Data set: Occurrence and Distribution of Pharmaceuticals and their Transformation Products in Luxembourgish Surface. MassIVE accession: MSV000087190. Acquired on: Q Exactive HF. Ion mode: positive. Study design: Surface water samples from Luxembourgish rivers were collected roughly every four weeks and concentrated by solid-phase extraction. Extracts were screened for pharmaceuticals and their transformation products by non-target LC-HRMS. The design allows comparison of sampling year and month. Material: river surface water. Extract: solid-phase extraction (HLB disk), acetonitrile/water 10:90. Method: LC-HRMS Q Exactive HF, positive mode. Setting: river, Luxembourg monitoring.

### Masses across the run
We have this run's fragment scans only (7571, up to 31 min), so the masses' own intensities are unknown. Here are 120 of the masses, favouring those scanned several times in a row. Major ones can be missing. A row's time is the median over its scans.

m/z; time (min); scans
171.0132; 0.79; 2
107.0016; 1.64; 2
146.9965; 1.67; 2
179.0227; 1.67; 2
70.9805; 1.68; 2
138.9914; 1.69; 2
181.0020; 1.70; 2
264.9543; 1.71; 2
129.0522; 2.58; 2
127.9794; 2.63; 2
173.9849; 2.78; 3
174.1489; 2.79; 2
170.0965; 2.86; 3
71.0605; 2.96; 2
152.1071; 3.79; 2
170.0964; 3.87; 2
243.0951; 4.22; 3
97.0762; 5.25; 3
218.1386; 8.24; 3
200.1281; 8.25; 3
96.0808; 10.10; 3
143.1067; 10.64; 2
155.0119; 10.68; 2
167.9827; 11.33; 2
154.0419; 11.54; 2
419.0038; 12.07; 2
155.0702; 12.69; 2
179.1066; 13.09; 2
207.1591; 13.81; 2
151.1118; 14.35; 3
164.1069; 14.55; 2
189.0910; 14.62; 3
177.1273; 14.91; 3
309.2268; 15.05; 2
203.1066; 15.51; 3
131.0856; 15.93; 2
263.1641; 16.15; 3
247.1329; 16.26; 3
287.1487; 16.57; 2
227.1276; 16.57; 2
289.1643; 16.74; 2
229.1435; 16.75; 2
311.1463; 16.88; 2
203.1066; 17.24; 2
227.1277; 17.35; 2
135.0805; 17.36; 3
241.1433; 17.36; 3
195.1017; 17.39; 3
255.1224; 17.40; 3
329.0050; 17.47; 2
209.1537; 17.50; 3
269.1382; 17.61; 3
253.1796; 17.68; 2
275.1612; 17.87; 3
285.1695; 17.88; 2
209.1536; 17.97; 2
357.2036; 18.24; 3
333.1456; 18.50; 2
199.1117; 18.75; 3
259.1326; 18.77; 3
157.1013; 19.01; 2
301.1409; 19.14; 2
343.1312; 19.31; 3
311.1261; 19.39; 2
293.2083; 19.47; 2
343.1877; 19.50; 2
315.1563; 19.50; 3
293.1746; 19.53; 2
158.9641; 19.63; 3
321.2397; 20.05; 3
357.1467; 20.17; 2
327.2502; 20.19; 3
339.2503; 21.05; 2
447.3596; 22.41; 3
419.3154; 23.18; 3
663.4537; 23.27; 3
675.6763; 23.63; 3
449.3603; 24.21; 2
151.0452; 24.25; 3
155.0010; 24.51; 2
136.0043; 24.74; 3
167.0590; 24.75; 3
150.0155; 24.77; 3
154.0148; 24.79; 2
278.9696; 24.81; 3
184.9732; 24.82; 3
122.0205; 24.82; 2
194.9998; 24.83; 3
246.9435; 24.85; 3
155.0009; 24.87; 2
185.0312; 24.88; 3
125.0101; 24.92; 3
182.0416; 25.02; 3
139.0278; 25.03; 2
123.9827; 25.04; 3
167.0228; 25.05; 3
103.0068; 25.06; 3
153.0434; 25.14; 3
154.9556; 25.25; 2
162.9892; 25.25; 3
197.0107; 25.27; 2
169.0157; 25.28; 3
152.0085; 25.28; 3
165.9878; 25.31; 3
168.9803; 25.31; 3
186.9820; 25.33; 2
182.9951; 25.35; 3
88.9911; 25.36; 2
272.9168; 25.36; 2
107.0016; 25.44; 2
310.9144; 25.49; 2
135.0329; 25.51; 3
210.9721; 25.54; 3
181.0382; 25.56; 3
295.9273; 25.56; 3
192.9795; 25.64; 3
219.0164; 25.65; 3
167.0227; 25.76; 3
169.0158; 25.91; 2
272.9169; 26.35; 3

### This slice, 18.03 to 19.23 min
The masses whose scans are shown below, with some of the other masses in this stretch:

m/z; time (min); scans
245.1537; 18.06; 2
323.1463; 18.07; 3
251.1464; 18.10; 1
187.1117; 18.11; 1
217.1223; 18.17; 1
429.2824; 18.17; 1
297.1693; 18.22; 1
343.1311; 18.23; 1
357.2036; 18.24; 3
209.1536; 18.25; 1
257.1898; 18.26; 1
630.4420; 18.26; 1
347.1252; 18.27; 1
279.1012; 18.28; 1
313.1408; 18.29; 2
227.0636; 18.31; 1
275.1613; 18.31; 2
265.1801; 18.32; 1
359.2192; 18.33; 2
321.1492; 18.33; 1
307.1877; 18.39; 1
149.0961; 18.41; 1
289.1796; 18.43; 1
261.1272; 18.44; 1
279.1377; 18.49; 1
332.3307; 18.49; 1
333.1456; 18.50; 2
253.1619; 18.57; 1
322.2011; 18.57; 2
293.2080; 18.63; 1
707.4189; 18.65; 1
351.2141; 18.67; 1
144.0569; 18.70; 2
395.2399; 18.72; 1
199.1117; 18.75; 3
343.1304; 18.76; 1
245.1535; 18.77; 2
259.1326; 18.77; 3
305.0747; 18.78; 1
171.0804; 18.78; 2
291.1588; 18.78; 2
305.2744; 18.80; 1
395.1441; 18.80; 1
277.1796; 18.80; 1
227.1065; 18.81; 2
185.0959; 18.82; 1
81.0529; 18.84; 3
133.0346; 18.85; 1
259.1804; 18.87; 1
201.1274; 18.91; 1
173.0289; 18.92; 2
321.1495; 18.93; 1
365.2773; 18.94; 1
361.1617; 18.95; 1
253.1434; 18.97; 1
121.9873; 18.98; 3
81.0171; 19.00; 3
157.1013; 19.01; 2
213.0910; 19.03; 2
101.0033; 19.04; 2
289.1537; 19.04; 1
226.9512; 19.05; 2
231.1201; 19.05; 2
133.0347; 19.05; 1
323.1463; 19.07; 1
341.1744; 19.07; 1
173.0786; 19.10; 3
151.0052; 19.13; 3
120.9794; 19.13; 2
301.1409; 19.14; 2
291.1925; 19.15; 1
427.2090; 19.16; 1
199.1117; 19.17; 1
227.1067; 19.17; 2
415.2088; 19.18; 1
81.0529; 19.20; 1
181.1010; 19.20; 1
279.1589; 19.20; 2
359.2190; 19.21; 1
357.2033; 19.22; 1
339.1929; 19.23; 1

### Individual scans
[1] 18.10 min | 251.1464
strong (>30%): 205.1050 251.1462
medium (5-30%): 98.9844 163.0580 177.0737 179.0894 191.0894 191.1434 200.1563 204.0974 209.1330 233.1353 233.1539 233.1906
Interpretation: Best ion formula, uncertain: C15H23OS+. A better scan would help confirm this.
Peaks:
163.0580 = C10H11S+ loss of C5H12O
177.0737 = C11H13S+ loss of C4H10O
179.0894 = C11H15S+ loss of C4H8O
191.0894 = C12H15S+ loss of C3H8O
191.1434 = C13H19O+ loss of C2H4S
200.1563 = C15H20+•
204.0974 = C13H16S+•
205.1050 = C13H17S+ loss of C2H6O
233.1353 = C15H21S+ loss of H2O
251.1462 = C15H23OS+ (precursor)

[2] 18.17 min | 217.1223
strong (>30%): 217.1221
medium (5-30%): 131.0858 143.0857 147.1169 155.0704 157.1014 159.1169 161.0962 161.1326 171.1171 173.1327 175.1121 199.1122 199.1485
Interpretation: Composition C14H17O2+; not identified further.
Peaks:
131.0858 = C10H11+ loss of C4H6O2
143.0857 = C11H11+ loss of C3H6O2
147.1169 = C11H15+ loss of C3H2O2
157.1014 = C12H13+ loss of C2H4O2
159.1169 = C12H15+ loss of C2H2O2
161.0962 = C11H13O+ loss of C3H4O
161.1326 = C12H17+ loss of C2O2
171.1171 = C13H15+ loss of CH2O2
173.1327 = C13H17+ loss of CO2
175.1121 = C12H15O+ loss of C2H2O
199.1122 = C14H15O+ loss of H2O
217.1221 = C14H17O2+ (precursor)

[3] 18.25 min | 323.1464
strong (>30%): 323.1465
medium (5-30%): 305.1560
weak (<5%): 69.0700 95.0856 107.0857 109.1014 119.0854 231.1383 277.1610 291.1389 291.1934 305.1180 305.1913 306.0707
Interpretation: Ion C15H24NaO6+, likely [M+Na]+ of C15H24O6; structure open.

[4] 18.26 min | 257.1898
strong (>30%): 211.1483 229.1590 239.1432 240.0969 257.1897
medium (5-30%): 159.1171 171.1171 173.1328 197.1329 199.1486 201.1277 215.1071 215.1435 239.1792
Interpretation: Composition C18H25O+; not identified further.
Peaks:
159.1171 = C12H15+ loss of C6H10O
171.1171 = C13H15+ loss of C5H10O
173.1328 = C13H17+ loss of C5H8O
197.1329 = C15H17+ loss of C3H8O
199.1486 = C15H19+ loss of C3H6O
201.1277 = C14H17O+ loss of C4H8
211.1483 = C16H19+ loss of C2H6O
215.1435 = C15H19O+ loss of C3H6
229.1590 = C16H21O+ loss of C2H4
239.1792 = C18H23+ loss of H2O
257.1897 = C18H25O+ (precursor)

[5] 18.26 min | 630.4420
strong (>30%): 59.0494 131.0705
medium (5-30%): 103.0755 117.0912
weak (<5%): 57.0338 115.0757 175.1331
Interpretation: Ion C30H64NO12+, likely [M+NH4]+ of C30H60O12; structure open.
Peaks:
57.0338 = C3H5O+
59.0494 = C3H7O+
103.0755 = C5H11O2+
117.0912 = C6H13O2+
131.0705 = C6H11O3+
Ranked candidates for C30H60O12 [M+NH4]+:
CC(O)COC(C)COC(C)COC(C)COC(C)COC(C)COC(C)COC(C)COC(C)COC(C)C(=O)O (in silico) 11%
CC(O)COC(C)COC(C)COC(C)COC(C)COC(C)COC(C)COC(C)COC(C)COCCC(=O)O 4%
other 85%

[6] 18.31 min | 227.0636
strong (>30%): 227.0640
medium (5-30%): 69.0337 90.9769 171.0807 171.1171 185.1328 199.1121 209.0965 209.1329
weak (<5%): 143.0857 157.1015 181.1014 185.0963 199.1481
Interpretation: Small ions: 69.0337 C4H5O+. No confident formula. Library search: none.

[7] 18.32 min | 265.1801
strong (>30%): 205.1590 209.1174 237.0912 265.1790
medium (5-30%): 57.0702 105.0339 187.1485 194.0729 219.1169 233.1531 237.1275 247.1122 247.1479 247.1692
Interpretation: Composition C16H25O3+; not identified further.
Peaks:
57.0702 = C4H9+
105.0339 = C7H5O+
187.1485 = C14H19+ loss of C2H6O3
205.1590 = C14H21O+ loss of C2H4O2
209.1174 = C12H17O3+ loss of C4H8
233.1531 = C15H21O2+ loss of CH4O
247.1692 = C16H23O2+ loss of H2O
265.1790 = C16H25O3+ (precursor)

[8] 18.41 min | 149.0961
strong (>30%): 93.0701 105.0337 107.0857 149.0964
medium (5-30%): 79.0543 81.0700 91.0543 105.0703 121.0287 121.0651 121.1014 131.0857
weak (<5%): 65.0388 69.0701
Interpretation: Composition C10H13O+; not identified further.
Peaks:
65.0388 = C5H5+ loss of C5H8O
69.0701 = C5H9+ loss of C5H4O
79.0543 = C6H7+ loss of C4H6O
81.0700 = C6H9+ loss of C4H4O
91.0543 = C7H7+ loss of C3H6O
93.0701 = C7H9+ loss of C3H4O
105.0337 = C7H5O+ loss of C3H8
105.0703 = C8H9+ loss of C2H4O
107.0857 = C8H11+ loss of C2H2O
121.0651 = C8H9O+ loss of C2H4
121.1014 = C9H13+ loss of CO
131.0857 = C10H11+ loss of H2O
149.0964 = C10H13O+ (precursor)

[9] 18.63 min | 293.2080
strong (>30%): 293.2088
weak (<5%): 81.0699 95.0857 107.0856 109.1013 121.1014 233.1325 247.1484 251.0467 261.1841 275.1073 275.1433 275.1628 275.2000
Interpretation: Best ion formula, uncertain: C16H30NaO3+. Another ion of the same compound would help confirm this.

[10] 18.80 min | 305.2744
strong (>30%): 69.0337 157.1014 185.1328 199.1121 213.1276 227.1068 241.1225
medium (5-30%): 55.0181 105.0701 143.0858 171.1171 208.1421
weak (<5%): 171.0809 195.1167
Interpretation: Small ions: 105.0701 C8H9+, 69.0337 C4H5O+, 55.0181 C3H3O+. No confident formula. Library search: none.

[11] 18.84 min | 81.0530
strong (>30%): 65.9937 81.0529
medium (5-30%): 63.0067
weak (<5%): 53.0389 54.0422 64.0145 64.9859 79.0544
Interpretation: Best ion formula, uncertain: C5H6N+. The selected precursor is its M+1 isotope peak.

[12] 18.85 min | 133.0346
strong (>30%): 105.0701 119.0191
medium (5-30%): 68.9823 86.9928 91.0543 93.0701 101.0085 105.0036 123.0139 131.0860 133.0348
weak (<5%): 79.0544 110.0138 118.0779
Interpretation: Reads as magnesium adduct ion (MgC3H9O4+).

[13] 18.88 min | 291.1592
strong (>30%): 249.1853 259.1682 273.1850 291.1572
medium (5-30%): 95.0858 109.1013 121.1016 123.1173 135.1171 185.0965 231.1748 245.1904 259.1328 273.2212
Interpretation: Best ion formula, uncertain: C17H23O4+. A better scan would help confirm this.
Peaks:
95.0858 = C7H11+
109.1013 = C8H13+
121.1016 = C9H13+
123.1173 = C9H15+
135.1171 = C10H15+
185.0965 = C13H13O+
259.1328 = C16H19O3+ loss of CH4O
291.1572 = C17H23O4+ (precursor)

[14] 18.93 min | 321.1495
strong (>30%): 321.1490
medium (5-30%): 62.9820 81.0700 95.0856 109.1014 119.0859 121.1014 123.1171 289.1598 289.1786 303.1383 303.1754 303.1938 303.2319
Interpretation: Best ion formula, uncertain: C21H21O3+.
Peaks:
81.0700 = C6H9+
95.0856 = C7H11+
109.1014 = C8H13+
119.0859 = C9H11+
121.1014 = C9H13+
123.1171 = C9H15+
303.1383 = C21H19O2+ loss of H2O
321.1490 = C21H21O3+ (precursor)

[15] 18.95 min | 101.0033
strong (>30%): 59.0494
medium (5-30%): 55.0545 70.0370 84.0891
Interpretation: Composition C2H6NaOS+; not identified further. Another ion of the same compound would help confirm this.

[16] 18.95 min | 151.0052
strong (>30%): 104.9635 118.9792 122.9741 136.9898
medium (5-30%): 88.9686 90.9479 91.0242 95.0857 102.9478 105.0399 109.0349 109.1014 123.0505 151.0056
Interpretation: Reads as iron adduct ion (FeC3H11O3+).

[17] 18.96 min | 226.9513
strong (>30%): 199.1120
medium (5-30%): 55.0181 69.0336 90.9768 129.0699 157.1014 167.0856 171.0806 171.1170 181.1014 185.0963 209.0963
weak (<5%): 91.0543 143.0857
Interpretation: Likely salt cluster ion. A better scan would help confirm this.

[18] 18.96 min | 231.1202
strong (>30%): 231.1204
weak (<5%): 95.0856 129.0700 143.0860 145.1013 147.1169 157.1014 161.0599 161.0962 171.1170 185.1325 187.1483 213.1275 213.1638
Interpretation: Small ions: 171.1170 C13H15+, 157.1014 C12H13+, 147.1169 C11H15+, 145.1013 C11H13+, 143.0860 C11H11+, 129.0700 C10H9+, 95.0856 C7H11+. Ranked ion formulas (unconfirmed): C15H19S+, score 0.35. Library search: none.

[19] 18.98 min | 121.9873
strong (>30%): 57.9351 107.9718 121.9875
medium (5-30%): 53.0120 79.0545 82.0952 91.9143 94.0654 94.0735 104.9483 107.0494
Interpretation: Likely inorganic or metal-containing ion. A better scan would help confirm this.

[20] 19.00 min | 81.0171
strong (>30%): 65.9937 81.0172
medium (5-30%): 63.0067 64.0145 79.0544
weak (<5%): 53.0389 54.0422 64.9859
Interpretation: Precursor loses H2O to 63.0067. No confident formula. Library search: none.

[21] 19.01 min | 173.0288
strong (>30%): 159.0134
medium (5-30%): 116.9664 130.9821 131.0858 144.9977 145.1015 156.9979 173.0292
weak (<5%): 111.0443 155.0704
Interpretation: Precursor loses C2H4 to 144.9977. No confident formula. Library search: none.

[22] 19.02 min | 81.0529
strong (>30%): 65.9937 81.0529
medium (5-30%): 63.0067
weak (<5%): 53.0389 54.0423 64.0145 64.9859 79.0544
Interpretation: Best ion formula, uncertain: C5H6N+. The selected precursor is its M+1 isotope peak.

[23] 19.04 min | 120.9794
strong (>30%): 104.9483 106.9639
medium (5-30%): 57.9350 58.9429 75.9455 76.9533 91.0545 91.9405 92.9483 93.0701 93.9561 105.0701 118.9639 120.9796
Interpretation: Likely inorganic or metal-containing ion.

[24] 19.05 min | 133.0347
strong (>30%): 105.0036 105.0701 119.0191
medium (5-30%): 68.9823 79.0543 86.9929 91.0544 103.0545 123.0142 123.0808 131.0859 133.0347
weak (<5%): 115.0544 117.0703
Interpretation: Reads as magnesium adduct ion (MgC3H9O4+).

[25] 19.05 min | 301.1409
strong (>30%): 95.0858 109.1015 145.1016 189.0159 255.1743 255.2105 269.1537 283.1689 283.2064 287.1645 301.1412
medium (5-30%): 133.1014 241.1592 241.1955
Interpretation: Best ion formula, uncertain: C16H22NaO4+. A better scan would help confirm this.
Peaks:
95.0858 = C7H11+
109.1015 = C8H13+
133.1014 = C10H13+
145.1016 = C11H13+
189.0159 = C8H6NaO4+
301.1412 = C16H22NaO4+ (precursor)

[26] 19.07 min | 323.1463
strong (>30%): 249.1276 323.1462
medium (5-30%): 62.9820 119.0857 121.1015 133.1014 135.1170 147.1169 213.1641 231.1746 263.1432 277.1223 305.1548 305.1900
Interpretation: Best ion formula, uncertain: C15H24NaO6+. The call may need more than this one scan.

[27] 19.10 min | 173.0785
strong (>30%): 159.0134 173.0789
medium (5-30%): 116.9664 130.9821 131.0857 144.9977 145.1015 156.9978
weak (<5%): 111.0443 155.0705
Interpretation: Best ion formula, uncertain: C6H14NaO4+. Another ion of the same compound would help confirm this.

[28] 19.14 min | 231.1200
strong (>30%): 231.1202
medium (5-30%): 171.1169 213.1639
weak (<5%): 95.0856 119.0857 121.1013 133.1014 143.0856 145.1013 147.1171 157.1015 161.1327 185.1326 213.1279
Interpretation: Small ions: 171.1169 C13H15+, 157.1015 C12H13+, 147.1171 C11H15+, 145.1013 C11H13+, 143.0856 C11H11+, 133.1014 C10H13+, 121.1013 C9H13+, 119.0857 C9H11+, 95.0856 C7H11+. No confident formula. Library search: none.

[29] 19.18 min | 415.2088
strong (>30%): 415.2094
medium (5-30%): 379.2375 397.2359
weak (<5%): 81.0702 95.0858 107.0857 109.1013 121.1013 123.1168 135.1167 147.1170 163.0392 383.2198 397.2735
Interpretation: Best ion formula, uncertain: C22H32NaO6+.

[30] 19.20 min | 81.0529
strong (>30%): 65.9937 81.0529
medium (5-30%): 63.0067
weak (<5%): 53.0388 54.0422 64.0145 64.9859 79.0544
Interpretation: Best ion formula, uncertain: C5H6N+. The selected precursor is its M+1 isotope peak.

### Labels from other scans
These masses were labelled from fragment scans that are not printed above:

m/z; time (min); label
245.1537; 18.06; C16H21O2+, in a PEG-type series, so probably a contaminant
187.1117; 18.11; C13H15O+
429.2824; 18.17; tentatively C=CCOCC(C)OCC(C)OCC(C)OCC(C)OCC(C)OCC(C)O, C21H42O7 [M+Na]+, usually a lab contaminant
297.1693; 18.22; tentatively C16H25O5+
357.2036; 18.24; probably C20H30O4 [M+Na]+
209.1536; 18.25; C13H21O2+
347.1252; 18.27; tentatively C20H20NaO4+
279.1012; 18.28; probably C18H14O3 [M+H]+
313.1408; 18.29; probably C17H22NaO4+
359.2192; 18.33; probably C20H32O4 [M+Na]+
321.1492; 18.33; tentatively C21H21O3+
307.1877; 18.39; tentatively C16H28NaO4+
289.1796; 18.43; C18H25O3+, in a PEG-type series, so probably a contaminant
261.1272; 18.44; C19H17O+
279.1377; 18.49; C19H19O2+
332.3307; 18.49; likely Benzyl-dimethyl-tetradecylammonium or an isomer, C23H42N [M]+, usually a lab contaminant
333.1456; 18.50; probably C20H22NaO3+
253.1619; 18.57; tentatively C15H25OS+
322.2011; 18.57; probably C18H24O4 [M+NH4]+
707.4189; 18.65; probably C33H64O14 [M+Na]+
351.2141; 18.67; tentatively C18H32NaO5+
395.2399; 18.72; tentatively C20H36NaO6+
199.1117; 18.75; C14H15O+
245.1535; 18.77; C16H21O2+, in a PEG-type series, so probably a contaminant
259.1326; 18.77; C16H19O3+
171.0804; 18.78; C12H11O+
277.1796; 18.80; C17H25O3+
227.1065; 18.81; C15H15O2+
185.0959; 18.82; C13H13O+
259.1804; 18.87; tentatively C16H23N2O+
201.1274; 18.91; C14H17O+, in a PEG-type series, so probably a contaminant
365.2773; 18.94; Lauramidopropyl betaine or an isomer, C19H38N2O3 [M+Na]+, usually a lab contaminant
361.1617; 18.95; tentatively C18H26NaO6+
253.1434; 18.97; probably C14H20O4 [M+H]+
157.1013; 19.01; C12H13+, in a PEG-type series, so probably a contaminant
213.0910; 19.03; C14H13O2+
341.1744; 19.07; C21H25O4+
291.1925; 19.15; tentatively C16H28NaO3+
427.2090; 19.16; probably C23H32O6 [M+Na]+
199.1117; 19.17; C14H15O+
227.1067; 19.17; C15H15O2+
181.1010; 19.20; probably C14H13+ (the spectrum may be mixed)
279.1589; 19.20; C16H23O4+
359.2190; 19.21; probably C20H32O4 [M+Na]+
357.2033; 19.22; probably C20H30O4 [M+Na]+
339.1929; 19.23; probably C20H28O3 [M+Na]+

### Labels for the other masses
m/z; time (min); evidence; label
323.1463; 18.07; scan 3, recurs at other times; probably C15H24O6 [M+Na]+ (perhaps background, or a peak's tail)
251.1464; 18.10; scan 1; tentatively C15H23OS+
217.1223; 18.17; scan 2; C14H17O2+
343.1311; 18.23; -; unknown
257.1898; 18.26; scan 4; C18H25O+
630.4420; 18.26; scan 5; probably C30H60O12 [M+NH4]+
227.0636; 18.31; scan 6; unknown
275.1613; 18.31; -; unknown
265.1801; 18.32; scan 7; C16H25O3+
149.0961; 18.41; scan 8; C10H13O+
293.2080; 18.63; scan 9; tentatively C16H30NaO3+
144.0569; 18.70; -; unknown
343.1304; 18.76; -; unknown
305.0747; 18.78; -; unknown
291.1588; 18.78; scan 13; tentatively C17H23O4+
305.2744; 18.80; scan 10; unknown
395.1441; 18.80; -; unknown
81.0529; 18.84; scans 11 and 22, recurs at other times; perhaps an isotope peak of C5H6N+ (perhaps background, or a peak's tail)
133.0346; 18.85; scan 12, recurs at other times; probably a magnesium adduct ion (perhaps background, or a peak's tail)
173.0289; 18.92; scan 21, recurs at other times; unknown (perhaps background, or a peak's tail)
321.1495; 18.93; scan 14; tentatively C21H21O3+
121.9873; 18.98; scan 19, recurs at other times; probably an inorganic or metal-containing ion (perhaps background, or a peak's tail)
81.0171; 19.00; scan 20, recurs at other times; unknown (perhaps background, or a peak's tail)
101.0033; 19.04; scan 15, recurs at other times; probably C2H6NaOS+ (perhaps background, or a peak's tail)
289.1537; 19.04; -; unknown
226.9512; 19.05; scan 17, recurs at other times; probably a salt cluster ion (perhaps background, or a peak's tail)
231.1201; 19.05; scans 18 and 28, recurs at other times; unknown (perhaps background, or a peak's tail)
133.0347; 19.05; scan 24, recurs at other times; probably a magnesium adduct ion (perhaps background, or a peak's tail)
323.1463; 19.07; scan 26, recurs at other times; tentatively C15H24NaO6+ (perhaps background, or a peak's tail)
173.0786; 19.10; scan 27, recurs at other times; tentatively C6H14NaO4+ (perhaps background, or a peak's tail)
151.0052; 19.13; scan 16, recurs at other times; probably an iron adduct ion (perhaps background, or a peak's tail)
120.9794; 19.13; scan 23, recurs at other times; probably an inorganic or metal-containing ion (perhaps background, or a peak's tail)
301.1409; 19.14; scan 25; tentatively C16H22NaO4+
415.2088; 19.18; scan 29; tentatively C22H32NaO6+
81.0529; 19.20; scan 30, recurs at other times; perhaps an isotope peak of C5H6N+ (perhaps background, or a peak's tail)